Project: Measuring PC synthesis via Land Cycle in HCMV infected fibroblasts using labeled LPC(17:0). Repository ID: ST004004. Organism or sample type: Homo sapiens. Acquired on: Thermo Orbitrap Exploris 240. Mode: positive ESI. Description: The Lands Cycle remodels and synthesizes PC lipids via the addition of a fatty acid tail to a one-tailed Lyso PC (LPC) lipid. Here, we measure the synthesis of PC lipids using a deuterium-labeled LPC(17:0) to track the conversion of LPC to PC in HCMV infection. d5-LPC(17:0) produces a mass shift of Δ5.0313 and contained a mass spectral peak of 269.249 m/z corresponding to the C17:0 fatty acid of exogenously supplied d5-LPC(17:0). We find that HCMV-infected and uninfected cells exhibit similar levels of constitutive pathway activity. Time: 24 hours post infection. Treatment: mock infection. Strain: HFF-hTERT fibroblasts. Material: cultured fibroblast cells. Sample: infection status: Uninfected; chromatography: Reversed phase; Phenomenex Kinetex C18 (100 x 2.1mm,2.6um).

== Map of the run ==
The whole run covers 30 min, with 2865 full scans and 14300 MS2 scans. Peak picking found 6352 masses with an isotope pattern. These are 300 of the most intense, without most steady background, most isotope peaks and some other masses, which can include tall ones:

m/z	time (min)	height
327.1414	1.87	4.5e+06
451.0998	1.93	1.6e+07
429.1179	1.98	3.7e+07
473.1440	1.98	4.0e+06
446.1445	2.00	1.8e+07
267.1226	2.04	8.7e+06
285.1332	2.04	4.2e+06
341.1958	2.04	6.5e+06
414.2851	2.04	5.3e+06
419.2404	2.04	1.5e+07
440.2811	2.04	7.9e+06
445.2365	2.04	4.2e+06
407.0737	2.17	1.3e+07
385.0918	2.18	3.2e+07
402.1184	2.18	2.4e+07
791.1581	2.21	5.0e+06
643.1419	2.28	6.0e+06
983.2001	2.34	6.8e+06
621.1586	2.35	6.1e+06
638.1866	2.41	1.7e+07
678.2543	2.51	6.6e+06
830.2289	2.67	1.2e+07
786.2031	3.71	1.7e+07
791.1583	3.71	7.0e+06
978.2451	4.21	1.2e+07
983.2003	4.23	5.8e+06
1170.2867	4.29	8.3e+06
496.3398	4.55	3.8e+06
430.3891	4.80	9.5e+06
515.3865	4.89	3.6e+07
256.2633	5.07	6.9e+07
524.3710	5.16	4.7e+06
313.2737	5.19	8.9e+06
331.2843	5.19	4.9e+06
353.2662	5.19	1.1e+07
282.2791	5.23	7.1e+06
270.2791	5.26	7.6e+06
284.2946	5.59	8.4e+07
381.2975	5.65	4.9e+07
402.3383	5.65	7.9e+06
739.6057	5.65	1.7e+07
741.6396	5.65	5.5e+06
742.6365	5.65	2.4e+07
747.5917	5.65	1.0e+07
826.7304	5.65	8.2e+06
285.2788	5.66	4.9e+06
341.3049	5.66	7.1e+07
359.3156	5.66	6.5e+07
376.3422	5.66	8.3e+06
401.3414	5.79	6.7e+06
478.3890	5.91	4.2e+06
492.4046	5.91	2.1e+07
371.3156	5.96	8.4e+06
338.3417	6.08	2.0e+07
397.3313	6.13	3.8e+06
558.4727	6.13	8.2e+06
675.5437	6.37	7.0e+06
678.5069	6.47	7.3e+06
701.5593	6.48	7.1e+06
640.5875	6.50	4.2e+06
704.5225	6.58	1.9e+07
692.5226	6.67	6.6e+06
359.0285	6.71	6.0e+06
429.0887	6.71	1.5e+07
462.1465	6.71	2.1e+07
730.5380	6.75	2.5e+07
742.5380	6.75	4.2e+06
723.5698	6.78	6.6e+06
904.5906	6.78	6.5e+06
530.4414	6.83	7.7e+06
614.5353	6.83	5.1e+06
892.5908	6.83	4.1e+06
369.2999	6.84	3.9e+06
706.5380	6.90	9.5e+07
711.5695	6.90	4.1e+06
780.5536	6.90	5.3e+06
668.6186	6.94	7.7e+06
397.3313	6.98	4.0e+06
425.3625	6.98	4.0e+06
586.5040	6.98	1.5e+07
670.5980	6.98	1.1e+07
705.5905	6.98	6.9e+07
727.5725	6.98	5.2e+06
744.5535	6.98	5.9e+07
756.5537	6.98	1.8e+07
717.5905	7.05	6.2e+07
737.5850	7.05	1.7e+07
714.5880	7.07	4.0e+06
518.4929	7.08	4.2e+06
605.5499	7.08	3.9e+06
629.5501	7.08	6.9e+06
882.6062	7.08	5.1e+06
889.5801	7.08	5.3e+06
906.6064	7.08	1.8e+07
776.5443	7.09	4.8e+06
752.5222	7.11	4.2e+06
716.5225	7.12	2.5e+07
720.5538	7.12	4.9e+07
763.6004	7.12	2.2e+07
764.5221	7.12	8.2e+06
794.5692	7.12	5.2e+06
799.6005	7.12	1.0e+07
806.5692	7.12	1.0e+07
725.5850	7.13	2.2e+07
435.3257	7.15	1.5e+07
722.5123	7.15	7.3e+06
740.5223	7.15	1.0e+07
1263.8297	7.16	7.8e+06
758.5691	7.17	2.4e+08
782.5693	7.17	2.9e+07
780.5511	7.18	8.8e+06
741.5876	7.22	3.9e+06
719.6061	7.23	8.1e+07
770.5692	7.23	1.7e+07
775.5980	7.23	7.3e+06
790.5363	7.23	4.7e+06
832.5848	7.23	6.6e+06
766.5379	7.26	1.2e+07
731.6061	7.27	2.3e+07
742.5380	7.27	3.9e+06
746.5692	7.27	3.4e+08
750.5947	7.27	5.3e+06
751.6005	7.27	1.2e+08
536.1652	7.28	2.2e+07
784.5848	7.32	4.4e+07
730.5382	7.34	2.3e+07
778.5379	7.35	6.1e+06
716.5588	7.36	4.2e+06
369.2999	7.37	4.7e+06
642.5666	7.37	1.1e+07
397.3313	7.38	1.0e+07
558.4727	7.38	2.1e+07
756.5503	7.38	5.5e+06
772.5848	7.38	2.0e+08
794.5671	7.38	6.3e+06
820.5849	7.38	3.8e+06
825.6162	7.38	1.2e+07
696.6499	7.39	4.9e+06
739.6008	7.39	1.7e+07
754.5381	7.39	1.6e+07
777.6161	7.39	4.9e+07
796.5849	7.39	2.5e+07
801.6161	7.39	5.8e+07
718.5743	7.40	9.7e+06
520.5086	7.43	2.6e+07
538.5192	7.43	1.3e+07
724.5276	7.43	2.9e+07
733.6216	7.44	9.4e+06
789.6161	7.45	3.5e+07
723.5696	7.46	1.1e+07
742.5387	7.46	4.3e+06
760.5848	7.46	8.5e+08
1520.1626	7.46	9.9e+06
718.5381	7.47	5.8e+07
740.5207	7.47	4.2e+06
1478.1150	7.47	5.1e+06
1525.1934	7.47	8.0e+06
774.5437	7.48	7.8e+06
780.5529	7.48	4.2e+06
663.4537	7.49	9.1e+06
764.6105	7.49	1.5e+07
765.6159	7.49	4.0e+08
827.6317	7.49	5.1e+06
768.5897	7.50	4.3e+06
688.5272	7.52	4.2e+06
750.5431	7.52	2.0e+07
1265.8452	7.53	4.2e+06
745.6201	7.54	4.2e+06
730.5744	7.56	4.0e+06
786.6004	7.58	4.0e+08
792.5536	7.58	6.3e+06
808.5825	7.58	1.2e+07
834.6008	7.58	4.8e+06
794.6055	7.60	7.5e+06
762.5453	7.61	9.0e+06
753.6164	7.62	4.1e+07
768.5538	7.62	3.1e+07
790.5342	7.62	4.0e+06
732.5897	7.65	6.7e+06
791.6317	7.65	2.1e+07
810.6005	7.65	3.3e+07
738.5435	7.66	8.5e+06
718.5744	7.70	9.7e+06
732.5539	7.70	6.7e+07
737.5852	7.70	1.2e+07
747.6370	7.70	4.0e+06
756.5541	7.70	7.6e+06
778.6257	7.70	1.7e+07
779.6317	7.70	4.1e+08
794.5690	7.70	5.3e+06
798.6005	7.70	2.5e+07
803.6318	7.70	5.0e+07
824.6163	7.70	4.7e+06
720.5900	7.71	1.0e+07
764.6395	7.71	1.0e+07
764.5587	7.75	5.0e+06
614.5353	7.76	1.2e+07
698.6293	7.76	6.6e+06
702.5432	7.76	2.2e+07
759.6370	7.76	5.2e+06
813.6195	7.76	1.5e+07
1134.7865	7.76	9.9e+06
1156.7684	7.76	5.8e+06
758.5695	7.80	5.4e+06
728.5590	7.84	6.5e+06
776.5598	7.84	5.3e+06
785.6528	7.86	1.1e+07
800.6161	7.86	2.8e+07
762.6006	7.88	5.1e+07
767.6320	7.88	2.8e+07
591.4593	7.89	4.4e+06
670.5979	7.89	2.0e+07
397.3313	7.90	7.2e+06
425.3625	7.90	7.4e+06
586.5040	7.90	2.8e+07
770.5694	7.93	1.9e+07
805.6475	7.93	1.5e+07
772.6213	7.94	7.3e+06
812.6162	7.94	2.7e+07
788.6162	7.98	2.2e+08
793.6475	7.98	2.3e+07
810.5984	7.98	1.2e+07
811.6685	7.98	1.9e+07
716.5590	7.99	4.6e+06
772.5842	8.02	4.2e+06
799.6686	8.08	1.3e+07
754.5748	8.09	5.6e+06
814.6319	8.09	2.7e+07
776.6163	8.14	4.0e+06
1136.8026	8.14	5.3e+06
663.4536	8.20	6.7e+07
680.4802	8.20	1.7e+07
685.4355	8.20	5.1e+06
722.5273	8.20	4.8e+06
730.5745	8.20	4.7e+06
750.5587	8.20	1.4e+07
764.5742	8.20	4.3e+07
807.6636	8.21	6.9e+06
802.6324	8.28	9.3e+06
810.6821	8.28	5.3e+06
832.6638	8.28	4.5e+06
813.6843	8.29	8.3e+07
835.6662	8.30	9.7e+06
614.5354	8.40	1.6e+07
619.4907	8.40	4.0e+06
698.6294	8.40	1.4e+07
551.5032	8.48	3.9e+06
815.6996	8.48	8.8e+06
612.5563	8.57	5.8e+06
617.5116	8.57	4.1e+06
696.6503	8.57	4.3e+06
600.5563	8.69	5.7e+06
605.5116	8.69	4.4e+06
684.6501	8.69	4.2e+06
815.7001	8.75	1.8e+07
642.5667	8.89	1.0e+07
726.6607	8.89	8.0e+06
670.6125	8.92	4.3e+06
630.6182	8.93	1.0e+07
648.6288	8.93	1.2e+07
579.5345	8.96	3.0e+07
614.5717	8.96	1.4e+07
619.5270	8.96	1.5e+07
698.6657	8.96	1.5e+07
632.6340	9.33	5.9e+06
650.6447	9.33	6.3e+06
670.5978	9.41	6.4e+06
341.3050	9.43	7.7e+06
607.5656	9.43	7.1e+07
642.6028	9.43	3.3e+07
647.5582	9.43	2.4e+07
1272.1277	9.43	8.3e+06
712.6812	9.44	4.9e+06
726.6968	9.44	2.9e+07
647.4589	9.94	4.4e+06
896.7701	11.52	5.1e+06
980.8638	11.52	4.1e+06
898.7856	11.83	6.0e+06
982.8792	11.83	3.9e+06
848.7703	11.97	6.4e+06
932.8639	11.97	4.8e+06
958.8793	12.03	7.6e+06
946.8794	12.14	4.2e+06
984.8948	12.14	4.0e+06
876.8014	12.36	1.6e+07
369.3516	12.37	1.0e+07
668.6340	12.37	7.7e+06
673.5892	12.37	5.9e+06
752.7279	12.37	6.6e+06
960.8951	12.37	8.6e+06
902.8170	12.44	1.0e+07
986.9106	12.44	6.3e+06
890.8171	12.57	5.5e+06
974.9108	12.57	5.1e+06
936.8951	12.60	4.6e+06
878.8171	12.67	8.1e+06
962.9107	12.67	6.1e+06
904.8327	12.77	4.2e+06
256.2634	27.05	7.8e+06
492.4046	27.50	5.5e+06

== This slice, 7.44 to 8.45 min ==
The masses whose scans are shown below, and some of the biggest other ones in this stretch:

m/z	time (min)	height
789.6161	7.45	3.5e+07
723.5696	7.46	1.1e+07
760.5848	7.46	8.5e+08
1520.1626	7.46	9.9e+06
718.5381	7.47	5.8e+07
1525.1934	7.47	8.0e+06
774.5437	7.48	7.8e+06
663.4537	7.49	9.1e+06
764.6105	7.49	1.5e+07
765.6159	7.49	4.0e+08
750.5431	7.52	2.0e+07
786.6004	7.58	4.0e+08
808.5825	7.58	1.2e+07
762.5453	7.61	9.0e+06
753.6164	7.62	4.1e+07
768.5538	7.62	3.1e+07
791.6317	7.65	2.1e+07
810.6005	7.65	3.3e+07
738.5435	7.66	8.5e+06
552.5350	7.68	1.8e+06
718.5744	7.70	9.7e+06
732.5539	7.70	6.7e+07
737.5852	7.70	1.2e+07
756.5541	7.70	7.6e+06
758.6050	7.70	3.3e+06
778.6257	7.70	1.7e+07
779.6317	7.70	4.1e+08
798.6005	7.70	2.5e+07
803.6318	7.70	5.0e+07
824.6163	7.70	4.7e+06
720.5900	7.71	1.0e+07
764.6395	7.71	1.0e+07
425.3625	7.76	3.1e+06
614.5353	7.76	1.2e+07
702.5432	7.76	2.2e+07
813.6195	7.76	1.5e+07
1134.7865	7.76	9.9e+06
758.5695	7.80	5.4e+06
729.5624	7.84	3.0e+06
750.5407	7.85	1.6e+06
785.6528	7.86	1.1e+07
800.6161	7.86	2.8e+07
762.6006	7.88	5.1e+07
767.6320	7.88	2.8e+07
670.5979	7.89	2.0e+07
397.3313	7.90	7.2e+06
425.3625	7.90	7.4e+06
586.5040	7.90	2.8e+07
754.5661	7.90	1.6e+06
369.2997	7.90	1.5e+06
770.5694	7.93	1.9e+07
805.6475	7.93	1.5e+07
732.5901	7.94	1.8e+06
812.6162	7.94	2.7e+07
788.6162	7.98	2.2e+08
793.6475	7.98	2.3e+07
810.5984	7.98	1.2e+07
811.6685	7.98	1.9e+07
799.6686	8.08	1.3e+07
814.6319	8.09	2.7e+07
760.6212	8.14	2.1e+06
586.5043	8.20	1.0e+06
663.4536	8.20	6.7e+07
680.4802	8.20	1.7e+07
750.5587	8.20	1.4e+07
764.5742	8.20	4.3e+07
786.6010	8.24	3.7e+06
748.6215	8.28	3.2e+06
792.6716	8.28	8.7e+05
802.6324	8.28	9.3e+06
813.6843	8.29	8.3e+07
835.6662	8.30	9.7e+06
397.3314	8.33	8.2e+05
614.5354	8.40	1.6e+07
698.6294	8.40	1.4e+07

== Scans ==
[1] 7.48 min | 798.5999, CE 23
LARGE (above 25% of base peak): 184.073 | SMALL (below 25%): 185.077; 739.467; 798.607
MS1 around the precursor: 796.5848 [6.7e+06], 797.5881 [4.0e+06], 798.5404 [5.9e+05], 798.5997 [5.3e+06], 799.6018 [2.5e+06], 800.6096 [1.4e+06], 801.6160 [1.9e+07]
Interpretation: Ion formula C45H85NO8P+; adduct and structure open. Likely class: Glycerophospholipids.

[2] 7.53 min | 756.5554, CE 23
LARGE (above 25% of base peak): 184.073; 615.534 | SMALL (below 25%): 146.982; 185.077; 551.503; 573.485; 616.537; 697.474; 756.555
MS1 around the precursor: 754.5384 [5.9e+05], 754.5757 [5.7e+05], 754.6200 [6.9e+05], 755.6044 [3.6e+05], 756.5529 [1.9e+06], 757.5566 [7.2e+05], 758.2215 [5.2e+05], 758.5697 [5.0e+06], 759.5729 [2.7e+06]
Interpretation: Ion formula C42H79NO8P+; adduct and structure open. Likely class: Glycerophospholipids.

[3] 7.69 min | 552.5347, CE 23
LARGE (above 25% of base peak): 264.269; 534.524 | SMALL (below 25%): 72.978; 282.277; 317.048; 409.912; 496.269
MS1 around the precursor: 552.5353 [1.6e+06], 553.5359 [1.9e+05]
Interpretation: A weak lead: Cer 35:1;O2, C35H69NO3, [M+H]+. This scan alone may not settle the call.

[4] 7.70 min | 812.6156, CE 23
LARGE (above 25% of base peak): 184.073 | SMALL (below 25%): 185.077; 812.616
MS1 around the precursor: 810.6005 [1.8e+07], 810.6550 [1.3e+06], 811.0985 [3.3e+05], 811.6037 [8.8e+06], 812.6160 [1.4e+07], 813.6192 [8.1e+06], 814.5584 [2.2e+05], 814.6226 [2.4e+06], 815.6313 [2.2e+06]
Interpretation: [M+H]+ of PC 38:3, C46H86NO8P (rule-based lipid annotation).

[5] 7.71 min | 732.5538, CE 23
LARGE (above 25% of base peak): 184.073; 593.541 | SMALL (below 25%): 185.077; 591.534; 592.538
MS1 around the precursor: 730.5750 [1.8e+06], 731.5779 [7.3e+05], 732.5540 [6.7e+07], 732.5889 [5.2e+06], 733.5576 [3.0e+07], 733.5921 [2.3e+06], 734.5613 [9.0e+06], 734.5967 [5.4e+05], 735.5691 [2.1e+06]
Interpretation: Ion formula C40H79NO8P+; adduct and structure open. Likely class: Glycerophospholipids.

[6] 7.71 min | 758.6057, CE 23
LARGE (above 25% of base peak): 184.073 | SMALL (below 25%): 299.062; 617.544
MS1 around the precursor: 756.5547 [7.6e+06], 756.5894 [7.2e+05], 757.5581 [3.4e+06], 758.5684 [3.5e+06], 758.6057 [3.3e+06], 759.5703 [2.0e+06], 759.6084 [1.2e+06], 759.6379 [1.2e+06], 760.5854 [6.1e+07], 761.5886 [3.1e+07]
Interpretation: C43H85NO7P+; most likely C43H84NO7P as [M+H]+. No structure assigned. The spectrum may be mixed.

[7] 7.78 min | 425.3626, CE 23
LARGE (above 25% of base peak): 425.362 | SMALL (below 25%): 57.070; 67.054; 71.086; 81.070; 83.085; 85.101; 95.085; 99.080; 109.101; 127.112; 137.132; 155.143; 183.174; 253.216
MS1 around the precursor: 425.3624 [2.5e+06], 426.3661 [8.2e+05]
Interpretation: Ion formula C26H49O4+; adduct and structure open.

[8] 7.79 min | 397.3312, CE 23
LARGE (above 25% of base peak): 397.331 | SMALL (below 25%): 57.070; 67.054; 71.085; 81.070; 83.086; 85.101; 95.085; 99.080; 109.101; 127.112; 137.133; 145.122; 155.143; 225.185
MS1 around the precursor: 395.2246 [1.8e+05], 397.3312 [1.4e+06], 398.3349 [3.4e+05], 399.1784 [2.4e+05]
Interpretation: Ion formula C24H45O4+; adduct and structure open. Likely class: Fatty Acyls. May be an in-source fragment.

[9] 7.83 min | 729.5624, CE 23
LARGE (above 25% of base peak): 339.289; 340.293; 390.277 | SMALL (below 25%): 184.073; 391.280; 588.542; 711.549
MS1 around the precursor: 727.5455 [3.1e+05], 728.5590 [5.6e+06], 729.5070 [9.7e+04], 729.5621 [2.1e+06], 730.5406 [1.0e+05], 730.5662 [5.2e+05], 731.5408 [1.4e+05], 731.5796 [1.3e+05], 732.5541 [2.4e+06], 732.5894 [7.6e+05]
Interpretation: Ion formula C41H79NO7P+; adduct and structure open. Likely class: Glycerophospholipids. The selected precursor is its M+1 isotope peak.

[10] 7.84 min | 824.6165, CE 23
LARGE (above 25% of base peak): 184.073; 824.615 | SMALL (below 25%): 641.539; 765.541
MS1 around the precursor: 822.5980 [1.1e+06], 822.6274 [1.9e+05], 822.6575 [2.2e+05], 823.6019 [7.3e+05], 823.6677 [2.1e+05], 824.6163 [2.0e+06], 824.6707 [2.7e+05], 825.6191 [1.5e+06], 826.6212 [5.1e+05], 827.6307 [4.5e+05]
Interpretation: C47H87NO8P+; most likely C47H86NO8P as [M+H]+. No structure assigned. Likely class: Glycerophospholipids.

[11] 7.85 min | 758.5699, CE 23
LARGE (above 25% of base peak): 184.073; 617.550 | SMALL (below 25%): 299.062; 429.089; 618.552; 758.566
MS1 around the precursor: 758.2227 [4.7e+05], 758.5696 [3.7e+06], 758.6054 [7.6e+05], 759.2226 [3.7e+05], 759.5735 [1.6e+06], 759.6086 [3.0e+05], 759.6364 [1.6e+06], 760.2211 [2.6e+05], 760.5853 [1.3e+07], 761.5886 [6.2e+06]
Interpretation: Ion formula C42H81NO8P+; adduct and structure open.

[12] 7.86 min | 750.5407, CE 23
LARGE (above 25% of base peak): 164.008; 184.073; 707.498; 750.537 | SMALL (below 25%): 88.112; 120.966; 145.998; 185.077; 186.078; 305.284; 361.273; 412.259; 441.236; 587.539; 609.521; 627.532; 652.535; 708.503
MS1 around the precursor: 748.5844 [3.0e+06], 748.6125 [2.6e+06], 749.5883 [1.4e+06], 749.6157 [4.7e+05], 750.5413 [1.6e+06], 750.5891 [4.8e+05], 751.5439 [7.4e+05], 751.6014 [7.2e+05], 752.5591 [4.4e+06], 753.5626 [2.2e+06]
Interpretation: Ion formula C41H78NNaO7P+; adduct and structure open. Likely class: Glycerophospholipids. This ion alone may not settle the call.

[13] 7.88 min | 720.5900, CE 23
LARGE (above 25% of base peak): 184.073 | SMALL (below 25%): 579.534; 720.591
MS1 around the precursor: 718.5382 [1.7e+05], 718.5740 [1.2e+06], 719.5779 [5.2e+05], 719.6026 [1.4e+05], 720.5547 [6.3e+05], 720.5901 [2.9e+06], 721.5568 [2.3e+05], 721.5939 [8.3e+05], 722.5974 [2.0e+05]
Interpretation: Lipid PC O-32:0 (C40H82NO7P, [M+H]+); chains and positions are not fixed.

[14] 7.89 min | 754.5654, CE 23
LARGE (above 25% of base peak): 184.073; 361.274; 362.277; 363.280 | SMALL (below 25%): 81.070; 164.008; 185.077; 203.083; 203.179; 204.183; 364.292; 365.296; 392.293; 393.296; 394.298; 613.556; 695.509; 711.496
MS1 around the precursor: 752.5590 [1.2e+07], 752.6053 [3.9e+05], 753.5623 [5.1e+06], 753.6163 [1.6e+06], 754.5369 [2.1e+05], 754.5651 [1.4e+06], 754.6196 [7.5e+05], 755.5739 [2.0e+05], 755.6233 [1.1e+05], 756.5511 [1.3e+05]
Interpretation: Tentative composition C43H79NO7P+. The selected precursor is its M+2 isotope peak.

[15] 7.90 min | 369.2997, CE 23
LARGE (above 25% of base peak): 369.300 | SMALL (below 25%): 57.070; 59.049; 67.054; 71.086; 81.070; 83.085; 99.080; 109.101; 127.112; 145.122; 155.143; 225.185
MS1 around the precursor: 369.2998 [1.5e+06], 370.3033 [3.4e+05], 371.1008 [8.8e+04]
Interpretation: Ion formula C22H41O4+; adduct and structure open.

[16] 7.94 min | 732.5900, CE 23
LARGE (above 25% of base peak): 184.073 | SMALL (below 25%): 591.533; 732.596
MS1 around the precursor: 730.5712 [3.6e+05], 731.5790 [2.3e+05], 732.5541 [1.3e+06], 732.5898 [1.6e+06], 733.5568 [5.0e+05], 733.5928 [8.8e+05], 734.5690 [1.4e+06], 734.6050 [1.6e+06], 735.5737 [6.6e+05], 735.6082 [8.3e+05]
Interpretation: Lipid PC O-33:1 (C41H82NO7P, [M+H]+); chains and positions are not fixed.

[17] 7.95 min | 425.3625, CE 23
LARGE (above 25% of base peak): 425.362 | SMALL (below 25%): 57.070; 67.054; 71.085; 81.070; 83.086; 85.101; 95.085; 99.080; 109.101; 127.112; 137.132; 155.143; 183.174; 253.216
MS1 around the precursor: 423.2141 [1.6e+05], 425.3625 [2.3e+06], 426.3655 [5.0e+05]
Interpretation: Ion formula C26H49O4+; adduct and structure open.

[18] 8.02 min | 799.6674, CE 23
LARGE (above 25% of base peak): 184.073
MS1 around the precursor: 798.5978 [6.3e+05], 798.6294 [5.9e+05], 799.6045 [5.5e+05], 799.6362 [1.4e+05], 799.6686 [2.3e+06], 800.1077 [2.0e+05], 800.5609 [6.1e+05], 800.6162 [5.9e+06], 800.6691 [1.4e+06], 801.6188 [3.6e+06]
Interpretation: C46H92N2O6P+; most likely C46H91N2O6P as [M+H]+. No structure assigned.

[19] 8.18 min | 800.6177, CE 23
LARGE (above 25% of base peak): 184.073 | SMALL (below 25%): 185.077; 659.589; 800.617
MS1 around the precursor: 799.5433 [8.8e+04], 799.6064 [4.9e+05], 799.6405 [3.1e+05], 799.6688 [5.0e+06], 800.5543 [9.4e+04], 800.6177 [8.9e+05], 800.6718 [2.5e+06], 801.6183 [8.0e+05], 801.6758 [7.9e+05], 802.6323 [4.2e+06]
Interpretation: C45H87NO8P+; most likely C45H86NO8P as [M+H]+. No structure assigned.

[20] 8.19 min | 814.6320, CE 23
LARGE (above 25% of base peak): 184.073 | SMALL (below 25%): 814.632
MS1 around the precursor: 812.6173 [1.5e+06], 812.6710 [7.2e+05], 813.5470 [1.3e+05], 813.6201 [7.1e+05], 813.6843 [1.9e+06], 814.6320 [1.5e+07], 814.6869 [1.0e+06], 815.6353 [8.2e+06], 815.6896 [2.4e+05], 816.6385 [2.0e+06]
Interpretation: C46H89NO8P+; most likely C46H88NO8P as [M+H]+. No structure assigned. Likely class: Glycerophospholipids.

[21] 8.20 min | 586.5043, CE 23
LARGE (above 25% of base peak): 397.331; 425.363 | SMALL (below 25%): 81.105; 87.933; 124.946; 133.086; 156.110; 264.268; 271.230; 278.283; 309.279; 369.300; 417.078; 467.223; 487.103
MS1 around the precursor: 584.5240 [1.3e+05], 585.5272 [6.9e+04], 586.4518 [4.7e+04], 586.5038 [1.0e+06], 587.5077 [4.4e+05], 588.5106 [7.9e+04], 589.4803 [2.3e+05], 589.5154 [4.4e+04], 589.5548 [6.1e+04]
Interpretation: Tentative composition C34H68NO6+.

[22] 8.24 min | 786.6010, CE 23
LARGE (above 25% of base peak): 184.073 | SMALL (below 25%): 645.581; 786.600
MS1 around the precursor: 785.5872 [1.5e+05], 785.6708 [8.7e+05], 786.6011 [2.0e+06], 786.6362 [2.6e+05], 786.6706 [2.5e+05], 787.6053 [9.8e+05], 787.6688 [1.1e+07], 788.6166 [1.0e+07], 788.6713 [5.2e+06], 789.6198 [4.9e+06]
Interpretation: Ion formula C44H85NO8P+; adduct and structure open. Likely class: Glycerophospholipids.

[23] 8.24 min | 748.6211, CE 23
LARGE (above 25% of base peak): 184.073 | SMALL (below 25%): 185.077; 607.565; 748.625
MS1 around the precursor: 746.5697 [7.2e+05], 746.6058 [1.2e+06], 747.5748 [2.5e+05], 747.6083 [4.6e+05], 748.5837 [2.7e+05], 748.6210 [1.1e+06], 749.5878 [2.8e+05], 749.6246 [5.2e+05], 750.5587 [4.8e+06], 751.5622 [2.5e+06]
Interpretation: C42H87NO7P+; most likely C42H86NO7P as [M+H]+. No structure assigned. Likely class: Glycerophospholipids.

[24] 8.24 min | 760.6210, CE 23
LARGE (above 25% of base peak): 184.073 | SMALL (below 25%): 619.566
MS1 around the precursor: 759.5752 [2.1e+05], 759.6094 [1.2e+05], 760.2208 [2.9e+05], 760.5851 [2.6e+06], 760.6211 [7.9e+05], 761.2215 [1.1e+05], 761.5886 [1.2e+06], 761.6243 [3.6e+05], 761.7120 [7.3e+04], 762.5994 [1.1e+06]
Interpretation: C43H87NO7P+; most likely C43H86NO7P as [M+H]+. No structure assigned. Likely class: Glycerophospholipids.

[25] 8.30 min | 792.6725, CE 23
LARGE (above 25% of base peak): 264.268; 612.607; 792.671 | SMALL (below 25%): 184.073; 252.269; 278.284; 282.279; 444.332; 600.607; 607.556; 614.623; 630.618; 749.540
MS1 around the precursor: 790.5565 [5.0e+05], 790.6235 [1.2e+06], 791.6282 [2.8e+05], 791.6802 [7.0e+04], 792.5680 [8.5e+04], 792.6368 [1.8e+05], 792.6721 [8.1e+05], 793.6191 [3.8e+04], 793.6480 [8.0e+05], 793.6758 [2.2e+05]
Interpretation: A weak lead: HexCer 42:2;O2, C48H91NO8, [M+H-H2O]+.

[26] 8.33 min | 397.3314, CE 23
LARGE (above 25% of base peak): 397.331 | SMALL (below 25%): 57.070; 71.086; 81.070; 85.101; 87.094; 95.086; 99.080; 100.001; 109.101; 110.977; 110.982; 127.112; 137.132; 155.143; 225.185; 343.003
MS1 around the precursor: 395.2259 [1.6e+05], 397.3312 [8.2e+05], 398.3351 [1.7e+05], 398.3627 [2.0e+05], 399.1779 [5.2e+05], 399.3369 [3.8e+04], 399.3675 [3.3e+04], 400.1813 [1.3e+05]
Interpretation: Ion formula C24H45O4+; adduct and structure open. Likely class: Fatty Acyls.

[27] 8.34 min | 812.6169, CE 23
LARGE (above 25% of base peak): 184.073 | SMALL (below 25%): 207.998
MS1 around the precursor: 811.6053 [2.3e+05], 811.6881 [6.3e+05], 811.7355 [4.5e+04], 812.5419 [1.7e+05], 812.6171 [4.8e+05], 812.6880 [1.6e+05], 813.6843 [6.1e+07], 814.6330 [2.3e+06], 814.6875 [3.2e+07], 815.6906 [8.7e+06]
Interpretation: C46H87NO8P+; most likely C46H86NO8P as [M+H]+. No structure assigned. Likely class: Glycerophospholipids.

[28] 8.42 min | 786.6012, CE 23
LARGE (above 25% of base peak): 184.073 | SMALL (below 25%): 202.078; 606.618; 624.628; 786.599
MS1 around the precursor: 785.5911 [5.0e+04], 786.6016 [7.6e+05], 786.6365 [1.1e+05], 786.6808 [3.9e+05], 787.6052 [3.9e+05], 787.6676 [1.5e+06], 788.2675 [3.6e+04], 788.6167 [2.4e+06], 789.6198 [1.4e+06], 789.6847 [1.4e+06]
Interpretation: PC 36:2, C44H84NO8P, [M+H]+; phosphatidylcholine by its class-specific fragments. Sum composition; the individual chains are not resolved.

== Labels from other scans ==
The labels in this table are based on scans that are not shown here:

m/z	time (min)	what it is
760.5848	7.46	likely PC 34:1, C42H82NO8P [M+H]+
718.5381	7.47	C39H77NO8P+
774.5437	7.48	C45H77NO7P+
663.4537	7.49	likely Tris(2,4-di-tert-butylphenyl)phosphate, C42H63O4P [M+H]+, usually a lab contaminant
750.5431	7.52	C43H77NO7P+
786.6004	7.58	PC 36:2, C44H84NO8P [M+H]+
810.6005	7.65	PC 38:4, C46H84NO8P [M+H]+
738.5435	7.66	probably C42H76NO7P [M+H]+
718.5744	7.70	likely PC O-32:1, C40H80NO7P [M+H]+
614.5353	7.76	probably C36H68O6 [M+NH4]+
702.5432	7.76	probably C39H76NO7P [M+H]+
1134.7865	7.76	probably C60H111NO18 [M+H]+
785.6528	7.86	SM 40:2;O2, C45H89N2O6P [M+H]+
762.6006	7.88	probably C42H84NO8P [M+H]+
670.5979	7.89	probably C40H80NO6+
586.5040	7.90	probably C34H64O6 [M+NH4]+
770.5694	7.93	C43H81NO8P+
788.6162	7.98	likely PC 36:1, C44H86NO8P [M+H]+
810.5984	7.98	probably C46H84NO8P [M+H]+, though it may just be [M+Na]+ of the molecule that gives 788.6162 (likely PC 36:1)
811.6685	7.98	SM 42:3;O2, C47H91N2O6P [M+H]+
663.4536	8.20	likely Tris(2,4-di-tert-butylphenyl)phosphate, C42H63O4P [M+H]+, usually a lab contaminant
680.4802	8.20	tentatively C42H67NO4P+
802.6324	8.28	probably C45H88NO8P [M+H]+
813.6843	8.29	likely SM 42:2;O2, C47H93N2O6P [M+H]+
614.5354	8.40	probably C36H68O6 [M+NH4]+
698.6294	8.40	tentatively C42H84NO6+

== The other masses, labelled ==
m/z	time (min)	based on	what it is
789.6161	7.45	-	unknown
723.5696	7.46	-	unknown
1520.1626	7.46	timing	probably [2M+H]+ of the molecule that gives 760.5848 (likely PC 34:1)
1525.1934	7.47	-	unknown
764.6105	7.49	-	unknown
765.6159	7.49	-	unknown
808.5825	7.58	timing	probably [M+Na]+ of the molecule that gives 786.6004 (PC 36:2)
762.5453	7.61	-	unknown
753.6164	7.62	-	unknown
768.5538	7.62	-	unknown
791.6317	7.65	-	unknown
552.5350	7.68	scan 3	tentatively Cer 35:1;O2, C35H69NO3 [M+H]+
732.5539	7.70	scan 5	C40H79NO8P+
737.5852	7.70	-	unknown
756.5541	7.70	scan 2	C42H79NO8P+
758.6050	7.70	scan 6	probably C43H84NO7P [M+H]+ (the spectrum may be mixed)
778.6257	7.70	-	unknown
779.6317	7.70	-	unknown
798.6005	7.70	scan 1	C45H85NO8P+
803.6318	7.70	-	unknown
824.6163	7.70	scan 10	probably C47H86NO8P [M+H]+
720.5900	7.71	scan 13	PC O-32:0, C40H82NO7P [M+H]+
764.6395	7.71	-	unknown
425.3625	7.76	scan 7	C26H49O4+
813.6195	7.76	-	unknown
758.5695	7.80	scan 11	C42H81NO8P+
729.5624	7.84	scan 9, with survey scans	probably an isotope peak of 728.5590
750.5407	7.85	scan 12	probably C41H78NNaO7P+
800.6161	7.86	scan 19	probably C45H86NO8P [M+H]+
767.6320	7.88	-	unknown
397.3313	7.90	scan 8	C24H45O4+
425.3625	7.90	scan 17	C26H49O4+
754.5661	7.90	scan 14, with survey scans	probably an isotope peak of 752.5590
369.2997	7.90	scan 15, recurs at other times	C22H41O4+ (perhaps background, or a peak's tail)
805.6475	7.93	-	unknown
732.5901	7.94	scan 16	PC O-33:1, C41H82NO7P [M+H]+
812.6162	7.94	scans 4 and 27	PC 38:3, C46H86NO8P [M+H]+
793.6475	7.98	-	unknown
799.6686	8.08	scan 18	probably C46H91N2O6P [M+H]+
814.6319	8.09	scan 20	probably C46H88NO8P [M+H]+
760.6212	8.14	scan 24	probably C43H86NO7P [M+H]+
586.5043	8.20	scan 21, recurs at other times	tentatively C34H68NO6+ (perhaps background, or a peak's tail)
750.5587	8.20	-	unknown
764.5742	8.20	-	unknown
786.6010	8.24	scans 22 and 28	PC 36:2, C44H84NO8P [M+H]+
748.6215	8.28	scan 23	probably C42H86NO7P [M+H]+
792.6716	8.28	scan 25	tentatively HexCer 42:2;O2, C48H91NO8 [M+H-H2O]+
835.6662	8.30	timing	probably [M+Na]+ of the molecule that gives 813.6843 (likely SM 42:2;O2)
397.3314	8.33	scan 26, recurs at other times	C24H45O4+ (perhaps background, or a peak's tail)

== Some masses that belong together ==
- At 7.46 min, 2 masses probably come from one molecule, likely PC 34:1 (C42H82NO8P): 760.5848 [M+H]+ and 1520.1626 [2M+H]+.
- At 7.58 min, 2 masses probably come from one molecule, PC 36:2 (C44H84NO8P): 786.6004 [M+H]+ and 808.5825 [M+Na]+.
- At 8.29 min, 2 masses probably come from one molecule, likely SM 42:2;O2 (C47H93N2O6P): 813.6843 [M+H]+ and 835.6662 [M+Na]+.